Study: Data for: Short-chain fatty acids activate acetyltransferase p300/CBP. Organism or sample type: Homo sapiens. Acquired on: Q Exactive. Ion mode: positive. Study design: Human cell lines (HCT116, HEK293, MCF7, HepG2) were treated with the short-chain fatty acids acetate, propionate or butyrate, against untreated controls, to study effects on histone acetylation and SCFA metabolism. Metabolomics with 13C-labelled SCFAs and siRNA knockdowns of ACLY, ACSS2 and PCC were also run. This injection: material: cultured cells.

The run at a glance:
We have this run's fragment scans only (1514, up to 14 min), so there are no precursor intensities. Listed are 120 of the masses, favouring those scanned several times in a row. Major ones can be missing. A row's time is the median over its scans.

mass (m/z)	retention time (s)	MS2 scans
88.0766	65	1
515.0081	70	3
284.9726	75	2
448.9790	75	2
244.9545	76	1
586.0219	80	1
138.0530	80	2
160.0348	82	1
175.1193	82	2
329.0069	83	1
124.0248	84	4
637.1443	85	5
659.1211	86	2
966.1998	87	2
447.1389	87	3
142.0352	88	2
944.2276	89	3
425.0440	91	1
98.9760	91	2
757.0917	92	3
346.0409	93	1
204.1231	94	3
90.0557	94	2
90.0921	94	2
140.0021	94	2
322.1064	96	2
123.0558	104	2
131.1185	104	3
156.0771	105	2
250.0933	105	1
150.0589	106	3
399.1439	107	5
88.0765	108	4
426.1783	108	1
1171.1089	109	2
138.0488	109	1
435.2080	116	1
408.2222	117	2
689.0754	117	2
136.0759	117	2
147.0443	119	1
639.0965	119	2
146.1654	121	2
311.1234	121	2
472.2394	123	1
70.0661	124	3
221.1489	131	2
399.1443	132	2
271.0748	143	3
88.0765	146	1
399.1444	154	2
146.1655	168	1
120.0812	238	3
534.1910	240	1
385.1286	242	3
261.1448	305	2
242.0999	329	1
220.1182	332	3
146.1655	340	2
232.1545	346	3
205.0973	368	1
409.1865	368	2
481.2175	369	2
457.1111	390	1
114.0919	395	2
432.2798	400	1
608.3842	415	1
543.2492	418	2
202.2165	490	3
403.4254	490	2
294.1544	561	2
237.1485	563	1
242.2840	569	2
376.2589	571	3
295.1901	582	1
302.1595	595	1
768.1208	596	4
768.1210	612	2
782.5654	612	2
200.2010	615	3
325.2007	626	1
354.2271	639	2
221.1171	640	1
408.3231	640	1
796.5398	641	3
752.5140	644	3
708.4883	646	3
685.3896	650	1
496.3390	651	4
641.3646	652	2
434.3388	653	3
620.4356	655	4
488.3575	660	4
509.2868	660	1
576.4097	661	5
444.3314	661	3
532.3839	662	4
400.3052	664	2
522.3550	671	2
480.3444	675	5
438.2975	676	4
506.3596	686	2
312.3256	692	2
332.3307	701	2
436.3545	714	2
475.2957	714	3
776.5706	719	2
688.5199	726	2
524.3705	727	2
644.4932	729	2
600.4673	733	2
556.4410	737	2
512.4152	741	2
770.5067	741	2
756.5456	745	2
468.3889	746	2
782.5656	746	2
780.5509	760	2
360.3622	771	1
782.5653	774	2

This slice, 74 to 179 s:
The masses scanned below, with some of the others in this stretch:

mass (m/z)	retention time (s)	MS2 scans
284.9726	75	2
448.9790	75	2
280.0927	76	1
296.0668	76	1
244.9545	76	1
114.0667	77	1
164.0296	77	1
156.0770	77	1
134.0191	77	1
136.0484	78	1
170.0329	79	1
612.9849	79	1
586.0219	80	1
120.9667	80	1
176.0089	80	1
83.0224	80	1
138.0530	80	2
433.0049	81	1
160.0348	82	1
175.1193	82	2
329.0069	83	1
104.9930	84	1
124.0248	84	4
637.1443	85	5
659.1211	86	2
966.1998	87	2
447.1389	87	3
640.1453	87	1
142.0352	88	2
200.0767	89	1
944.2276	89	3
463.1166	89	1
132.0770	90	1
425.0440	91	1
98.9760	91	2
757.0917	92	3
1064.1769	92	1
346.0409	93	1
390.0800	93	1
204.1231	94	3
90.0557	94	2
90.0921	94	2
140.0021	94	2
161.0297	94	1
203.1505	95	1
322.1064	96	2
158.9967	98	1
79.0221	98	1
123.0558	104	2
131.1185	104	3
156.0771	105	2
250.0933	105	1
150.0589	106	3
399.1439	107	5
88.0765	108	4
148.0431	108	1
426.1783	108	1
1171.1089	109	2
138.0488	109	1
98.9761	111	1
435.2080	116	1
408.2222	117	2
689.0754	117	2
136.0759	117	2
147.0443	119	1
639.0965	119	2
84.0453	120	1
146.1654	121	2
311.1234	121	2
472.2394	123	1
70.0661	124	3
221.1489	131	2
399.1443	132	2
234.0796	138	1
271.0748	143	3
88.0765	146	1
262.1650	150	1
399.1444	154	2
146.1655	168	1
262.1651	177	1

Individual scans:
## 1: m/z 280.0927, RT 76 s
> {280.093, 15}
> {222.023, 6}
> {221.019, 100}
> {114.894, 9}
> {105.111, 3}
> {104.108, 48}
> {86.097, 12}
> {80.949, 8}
Likely Glycero-3-phosphocholine, C[N+](C)(C)CCOP(=O)([O-])OCC(O)CO (C8H20NO6P, [M+Na]+).
Peak formulas, by exact mass:
- m/z 86.097 C5H12N+
- m/z 104.108 C5H14NO+ choline
- m/z 221.019 C5H11NaO6P+
- m/z 280.093 C8H20NNaO6P+ precursor
Chance of each structure for C8H20NO6P [M+Na]+:
- 85% Glycero-3-phosphocholine, C[N+](C)(C)CCOP(=O)([O-])OCC(O)CO
- 3% beta-glycerylphosphocholine, C[N+](C)(C)CCOP(=O)([O-])OC(CO)CO
- 12% other

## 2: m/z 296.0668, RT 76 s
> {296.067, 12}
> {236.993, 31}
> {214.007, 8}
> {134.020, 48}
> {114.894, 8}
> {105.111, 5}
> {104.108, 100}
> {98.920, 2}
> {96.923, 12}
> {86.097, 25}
Appears at about the same time as scan 1, and together they fit one molecule, C8H20NO6P, as [M+Na]+ there and [M+K]+ here. From this scan alone: By mass alone: 104.108 C5H14NO+, 86.097 C5H12N+. Often a marker: 104.108 (choline), 86.097 (leucine or isoleucine immonium); isomers are possible.

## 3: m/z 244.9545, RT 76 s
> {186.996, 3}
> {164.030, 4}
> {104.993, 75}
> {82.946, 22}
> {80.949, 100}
Reads as inorganic or metal-containing ion.

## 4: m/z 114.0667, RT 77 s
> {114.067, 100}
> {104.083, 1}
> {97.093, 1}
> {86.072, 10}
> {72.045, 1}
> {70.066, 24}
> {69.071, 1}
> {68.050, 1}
The ion is C4H8N3O+.

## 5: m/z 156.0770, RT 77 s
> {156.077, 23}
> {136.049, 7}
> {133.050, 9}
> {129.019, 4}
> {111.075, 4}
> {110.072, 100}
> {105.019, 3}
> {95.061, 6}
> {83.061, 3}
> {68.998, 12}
Likely histidine, NC(Cc1c[nH]cn1)C(=O)O (C6H9N3O2, [M+H]+). Likely class: Carboxylic acids and derivatives.
Peak formulas, by exact mass:
- m/z 68.998 C3HO2+
- m/z 95.061 C5H7N2+
- m/z 110.072 C5H8N3+ histidine immonium
- m/z 156.077 C6H10N3O2+ precursor
Chance of each structure for C6H9N3O2 [M+H]+:
- 84% histidine, NC(Cc1c[nH]cn1)C(=O)O
- 4% [2-amino-2-(1H-imidazol-5-yl)ethyl] formate, NC(COC=O)c1cnc[nH]1
- 12% other

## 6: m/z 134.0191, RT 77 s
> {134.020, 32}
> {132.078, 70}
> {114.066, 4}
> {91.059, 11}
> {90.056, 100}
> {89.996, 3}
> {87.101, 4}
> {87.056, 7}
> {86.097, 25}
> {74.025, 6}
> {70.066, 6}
Unassigned.

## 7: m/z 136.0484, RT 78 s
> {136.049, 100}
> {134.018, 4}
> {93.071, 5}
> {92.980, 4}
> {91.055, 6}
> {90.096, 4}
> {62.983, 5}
The ion is C4H7N3NaO+. This ion alone may not settle the call.

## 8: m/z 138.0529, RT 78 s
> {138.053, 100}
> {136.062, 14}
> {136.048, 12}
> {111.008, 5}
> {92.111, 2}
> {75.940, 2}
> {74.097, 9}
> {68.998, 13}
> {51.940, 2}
Best ion formula, uncertain: C5H9NNaO2+. This ion alone may not settle the call.

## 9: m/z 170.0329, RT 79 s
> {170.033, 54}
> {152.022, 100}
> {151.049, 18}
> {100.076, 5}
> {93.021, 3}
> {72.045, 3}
Likely Creatine, CN(CC(=O)O)C(=N)N (C4H9N3O2, [M+K]+). This ion alone may not settle the call.
Peak formulas, by exact mass:
- m/z 152.022 C4H7KN3O+
- m/z 170.033 C4H9KN3O2+ precursor

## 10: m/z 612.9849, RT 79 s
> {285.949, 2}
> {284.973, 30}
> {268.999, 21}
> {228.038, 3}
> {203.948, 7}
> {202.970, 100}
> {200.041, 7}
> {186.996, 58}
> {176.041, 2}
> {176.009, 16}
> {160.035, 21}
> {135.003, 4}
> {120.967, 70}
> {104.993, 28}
Reads as inorganic or metal-containing ion.

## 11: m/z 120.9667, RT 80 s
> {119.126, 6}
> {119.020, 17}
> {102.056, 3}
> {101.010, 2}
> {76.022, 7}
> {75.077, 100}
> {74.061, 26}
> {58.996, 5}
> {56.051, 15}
No annotation.

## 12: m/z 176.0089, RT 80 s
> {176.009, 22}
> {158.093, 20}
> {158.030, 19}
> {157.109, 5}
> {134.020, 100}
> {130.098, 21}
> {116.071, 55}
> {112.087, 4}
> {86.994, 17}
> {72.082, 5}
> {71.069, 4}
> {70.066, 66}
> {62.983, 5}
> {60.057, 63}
Unassigned.

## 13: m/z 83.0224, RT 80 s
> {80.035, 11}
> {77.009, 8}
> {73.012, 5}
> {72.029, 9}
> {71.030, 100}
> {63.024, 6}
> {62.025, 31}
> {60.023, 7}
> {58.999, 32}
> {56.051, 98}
Unassigned.

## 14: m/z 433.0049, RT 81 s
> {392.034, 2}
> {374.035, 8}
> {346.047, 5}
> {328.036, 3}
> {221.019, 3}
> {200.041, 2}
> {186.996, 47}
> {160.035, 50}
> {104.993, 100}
Likely salt cluster ion: C10H15O10Na6+.

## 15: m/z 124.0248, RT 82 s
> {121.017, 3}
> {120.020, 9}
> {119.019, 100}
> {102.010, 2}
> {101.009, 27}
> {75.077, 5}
Likely magnesium adduct ion: MgC4H6NO2+. This scan alone may not settle the call.

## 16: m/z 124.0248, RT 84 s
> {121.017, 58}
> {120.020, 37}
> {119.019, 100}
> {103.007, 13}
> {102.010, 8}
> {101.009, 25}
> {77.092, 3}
Likely magnesium adduct ion: MgC4H6NO2+. This scan alone may not settle the call.

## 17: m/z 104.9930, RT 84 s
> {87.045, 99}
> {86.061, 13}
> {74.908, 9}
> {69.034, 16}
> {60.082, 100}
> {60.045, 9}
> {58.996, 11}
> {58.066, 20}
Not annotated.

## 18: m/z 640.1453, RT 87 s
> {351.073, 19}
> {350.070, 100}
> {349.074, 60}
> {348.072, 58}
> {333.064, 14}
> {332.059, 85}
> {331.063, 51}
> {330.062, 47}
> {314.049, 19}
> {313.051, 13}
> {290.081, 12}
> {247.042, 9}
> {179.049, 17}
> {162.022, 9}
Tentative formulas, best first: C26H30N3O14S+, score 0.09.

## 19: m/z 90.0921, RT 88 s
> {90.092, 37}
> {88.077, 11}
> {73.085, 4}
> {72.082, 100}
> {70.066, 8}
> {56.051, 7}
Neutral losses: H2O to 72.082. By mass alone: 88.077 C4H10NO+, 72.082 C4H10N+.

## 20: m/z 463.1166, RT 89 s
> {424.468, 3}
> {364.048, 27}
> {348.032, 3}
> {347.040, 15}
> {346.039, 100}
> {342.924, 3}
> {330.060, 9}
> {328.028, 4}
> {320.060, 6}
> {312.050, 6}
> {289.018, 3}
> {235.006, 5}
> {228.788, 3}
Tentative formulas, best first: C21H23N2O8S+, score 0.22.

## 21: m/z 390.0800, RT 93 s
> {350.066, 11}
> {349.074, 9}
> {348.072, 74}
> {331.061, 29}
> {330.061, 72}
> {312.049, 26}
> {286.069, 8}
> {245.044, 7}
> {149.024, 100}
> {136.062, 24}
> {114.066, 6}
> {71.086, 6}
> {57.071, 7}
Neutral losses: C2H2O to 348.072, C2H4O2 to 330.061. Tentative formulas, best first: C16H17NNaO9+, score 0.57; C12H17N5O8P+, score 0.25. The first would be C16H17NO9 as [M+Na]+. Assuming C16H17NNaO9+: fragments: 312.049 C14H11NNaO6+, 286.069 C13H13NNaO5+, 245.044 C11H10NaO5+, 149.024 C8H5O3+, 136.062 C4H10NO4+, 71.086 C5H11+, 57.071 C4H9+.

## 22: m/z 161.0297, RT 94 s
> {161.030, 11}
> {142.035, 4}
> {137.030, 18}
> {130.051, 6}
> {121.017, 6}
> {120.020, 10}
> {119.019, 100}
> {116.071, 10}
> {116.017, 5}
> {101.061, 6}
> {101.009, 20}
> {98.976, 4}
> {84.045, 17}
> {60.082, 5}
Likely magnesium adduct ion: MgC4H9O5+.

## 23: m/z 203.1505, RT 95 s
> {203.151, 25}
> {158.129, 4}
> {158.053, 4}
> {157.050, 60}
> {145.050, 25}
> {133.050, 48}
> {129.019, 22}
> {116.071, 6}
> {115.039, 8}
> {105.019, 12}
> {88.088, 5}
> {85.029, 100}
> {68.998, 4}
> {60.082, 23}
Best ion formula, uncertain: C8H19N4O2+. This spectrum alone may not be enough to confirm it.

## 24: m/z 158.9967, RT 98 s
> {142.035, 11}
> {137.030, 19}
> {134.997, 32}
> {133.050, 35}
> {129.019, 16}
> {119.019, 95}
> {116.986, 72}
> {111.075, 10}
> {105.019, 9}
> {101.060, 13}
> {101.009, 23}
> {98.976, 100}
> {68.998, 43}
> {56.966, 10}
Neutral losses: C2H2O to 116.986, C2H4O2 to 98.976.

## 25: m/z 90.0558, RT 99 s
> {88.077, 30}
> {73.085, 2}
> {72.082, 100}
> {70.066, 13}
No annotation.

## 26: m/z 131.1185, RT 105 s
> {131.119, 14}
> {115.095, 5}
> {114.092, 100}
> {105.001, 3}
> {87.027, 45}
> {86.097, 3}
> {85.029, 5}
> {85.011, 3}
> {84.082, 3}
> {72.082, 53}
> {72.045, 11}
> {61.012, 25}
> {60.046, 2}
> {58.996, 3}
C6H15N2O+; most likely C6H14N2O as [M+H]+. No structure assigned.
Peak formulas, by exact mass:
- m/z 72.045 C3H6NO+
- m/z 72.082 C4H10N+
- m/z 114.092 C6H12NO+
- m/z 131.119 C6H15N2O+ precursor
Chance of each structure for C6H14N2O [M+H]+:
- 21% N-acetylputrescine, CC(=O)NCCCCN
- 79% other

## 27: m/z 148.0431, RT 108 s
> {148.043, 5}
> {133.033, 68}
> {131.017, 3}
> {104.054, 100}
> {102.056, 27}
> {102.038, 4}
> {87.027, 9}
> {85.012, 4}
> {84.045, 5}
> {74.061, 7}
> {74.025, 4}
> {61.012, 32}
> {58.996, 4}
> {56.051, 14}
Best ion formula, uncertain: C5H10NO2S+.
Peak formulas, by exact mass:
- m/z 56.051 C3H6N+
- m/z 61.012 C2H5S+
- m/z 74.025 C2H4NO2+
- m/z 74.061 C3H8NO+
- m/z 84.045 C4H6NO+
- m/z 85.012 C4H5S+
- m/z 87.027 C4H7S+
- m/z 102.038 C4H8NS+
- m/z 102.056 C4H8NO2+
- m/z 104.054 C4H10NS+
- m/z 148.043 C5H10NO2S+ precursor

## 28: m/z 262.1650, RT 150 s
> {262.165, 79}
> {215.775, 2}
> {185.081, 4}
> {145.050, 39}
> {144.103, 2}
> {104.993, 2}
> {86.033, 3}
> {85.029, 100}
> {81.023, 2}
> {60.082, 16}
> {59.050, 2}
Lipid: CAR 5:0;O (C12H23NO5, [M+H]+). The places of the oxygens and of any double bond are not determined.
Peak formulas, by exact mass:
- m/z 60.082 C3H10N+
- m/z 85.029 C4H5O2+
- m/z 145.050 C6H9O4+
- m/z 262.165 C12H24NO5+ precursor

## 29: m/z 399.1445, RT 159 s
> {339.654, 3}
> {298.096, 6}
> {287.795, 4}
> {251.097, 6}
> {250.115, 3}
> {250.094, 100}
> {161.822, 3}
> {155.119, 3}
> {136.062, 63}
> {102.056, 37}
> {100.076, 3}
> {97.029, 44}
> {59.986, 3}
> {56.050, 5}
Neutral formula C15H22N6O5S ([M+H]+); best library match S-adenosyl-L-methionine, SMILES C[S+](CCC(N)C(=O)[O-])CC1OC(n2cnc3c(N)ncnc32)C(O)C1O. No standard was run, so an isomer is possible. Class: Nucleosides, nucleotides, and analogues / 5-deoxyribonucleosides.
Peak formulas, by exact mass:
- m/z 97.029 C5H5O2+
- m/z 102.056 C4H8NO2+
- m/z 136.062 C5H6N5+ protonated adenine
- m/z 250.094 C10H12N5O3+
- m/z 298.096 C14H12N5O3+

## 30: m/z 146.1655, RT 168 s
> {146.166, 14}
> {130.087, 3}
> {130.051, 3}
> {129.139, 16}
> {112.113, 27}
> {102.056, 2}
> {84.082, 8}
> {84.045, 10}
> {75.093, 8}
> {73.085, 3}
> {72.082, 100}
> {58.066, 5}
[M+H]+, C7H19N3, NCCCCNCCCN, spermidine [level 2].
Peak formulas, by exact mass:
- m/z 58.066 C3H8N+
- m/z 72.082 C4H10N+
- m/z 75.093 C3H11N2+
- m/z 129.139 C7H17N2+
- m/z 146.166 C7H20N3+ precursor

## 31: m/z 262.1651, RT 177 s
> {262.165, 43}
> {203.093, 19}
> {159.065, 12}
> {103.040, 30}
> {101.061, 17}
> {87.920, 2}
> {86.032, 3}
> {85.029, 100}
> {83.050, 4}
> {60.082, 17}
[M+H]+ of CAR 5:0;O, C12H23NO5 (rule-based lipid annotation).
Peak formulas, by exact mass:
- m/z 60.082 C3H10N+
- m/z 85.029 C4H5O2+
- m/z 101.061 C5H9O2+
- m/z 103.040 C4H7O3+
- m/z 159.065 C7H11O4+
- m/z 203.093 C9H15O5+
- m/z 262.165 C12H24NO5+ precursor

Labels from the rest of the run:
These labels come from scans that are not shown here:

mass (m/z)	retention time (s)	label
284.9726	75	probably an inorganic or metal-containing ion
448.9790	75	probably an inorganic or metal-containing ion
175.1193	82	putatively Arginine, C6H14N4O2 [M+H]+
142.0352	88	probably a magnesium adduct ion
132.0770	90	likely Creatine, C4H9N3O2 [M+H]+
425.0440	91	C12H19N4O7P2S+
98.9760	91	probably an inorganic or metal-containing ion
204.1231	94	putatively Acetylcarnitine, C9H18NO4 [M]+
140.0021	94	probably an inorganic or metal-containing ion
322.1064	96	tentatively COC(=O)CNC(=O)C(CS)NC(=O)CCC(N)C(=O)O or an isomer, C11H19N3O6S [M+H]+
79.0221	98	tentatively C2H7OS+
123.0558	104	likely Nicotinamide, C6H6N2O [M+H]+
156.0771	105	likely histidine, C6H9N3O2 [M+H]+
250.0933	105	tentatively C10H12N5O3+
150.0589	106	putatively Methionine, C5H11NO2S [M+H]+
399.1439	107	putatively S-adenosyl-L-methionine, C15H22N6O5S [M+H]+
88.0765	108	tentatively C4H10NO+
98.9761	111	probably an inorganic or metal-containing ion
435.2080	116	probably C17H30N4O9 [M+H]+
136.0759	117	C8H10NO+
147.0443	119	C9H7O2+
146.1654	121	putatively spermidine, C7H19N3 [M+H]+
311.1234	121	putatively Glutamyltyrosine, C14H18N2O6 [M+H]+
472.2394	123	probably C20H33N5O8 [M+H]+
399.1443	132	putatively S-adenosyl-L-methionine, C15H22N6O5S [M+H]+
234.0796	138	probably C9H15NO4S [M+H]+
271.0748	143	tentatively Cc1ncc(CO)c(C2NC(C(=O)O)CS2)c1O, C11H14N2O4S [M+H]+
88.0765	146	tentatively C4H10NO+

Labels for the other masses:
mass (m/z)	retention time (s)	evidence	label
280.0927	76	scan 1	likely Glycero-3-phosphocholine, C8H20NO6P [M+Na]+
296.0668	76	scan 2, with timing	probably [M+K]+ of the molecule that gives 280.0927 (likely Glycero-3-phosphocholine)
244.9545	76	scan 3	probably an inorganic or metal-containing ion
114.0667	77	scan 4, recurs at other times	probably C4H8N3O+ (perhaps background, or a peak's tail)
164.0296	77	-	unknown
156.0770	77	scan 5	likely histidine, C6H9N3O2 [M+H]+
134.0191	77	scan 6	unknown
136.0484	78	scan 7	probably C4H7N3NaO+
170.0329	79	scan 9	likely Creatine, C4H9N3O2 [M+K]+
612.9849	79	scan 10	probably an inorganic or metal-containing ion
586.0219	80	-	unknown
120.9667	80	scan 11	unknown
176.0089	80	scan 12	unknown
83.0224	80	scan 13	unknown
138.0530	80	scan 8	tentatively C5H9NNaO2+
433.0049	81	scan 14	probably a salt cluster ion
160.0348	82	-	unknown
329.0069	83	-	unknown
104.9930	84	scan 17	unknown
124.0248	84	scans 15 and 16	probably a magnesium adduct ion
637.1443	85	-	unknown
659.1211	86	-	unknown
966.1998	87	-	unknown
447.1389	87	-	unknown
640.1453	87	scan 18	unknown
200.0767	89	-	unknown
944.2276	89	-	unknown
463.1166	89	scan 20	unknown
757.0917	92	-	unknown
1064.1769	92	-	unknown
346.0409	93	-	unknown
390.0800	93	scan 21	unknown
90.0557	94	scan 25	unknown
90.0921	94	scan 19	unknown
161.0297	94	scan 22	probably a magnesium adduct ion
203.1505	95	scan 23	tentatively C8H19N4O2+
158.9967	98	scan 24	unknown
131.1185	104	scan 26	probably C6H14N2O [M+H]+
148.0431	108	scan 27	tentatively C5H10NO2S+
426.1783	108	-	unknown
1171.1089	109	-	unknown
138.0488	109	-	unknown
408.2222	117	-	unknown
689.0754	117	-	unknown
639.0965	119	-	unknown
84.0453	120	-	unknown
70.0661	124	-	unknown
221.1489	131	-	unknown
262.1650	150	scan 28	CAR 5:0;O, C12H23NO5 [M+H]+
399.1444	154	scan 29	putatively S-adenosyl-L-methionine, C15H22N6O5S [M+H]+
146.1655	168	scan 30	putatively spermidine, C7H19N3 [M+H]+
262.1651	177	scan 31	CAR 5:0;O, C12H23NO5 [M+H]+

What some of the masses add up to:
- At 76 s, 2 masses probably come from one molecule, likely Glycero-3-phosphocholine (C8H20NO6P): 280.0927 [M+Na]+ and 296.0668 [M+K]+.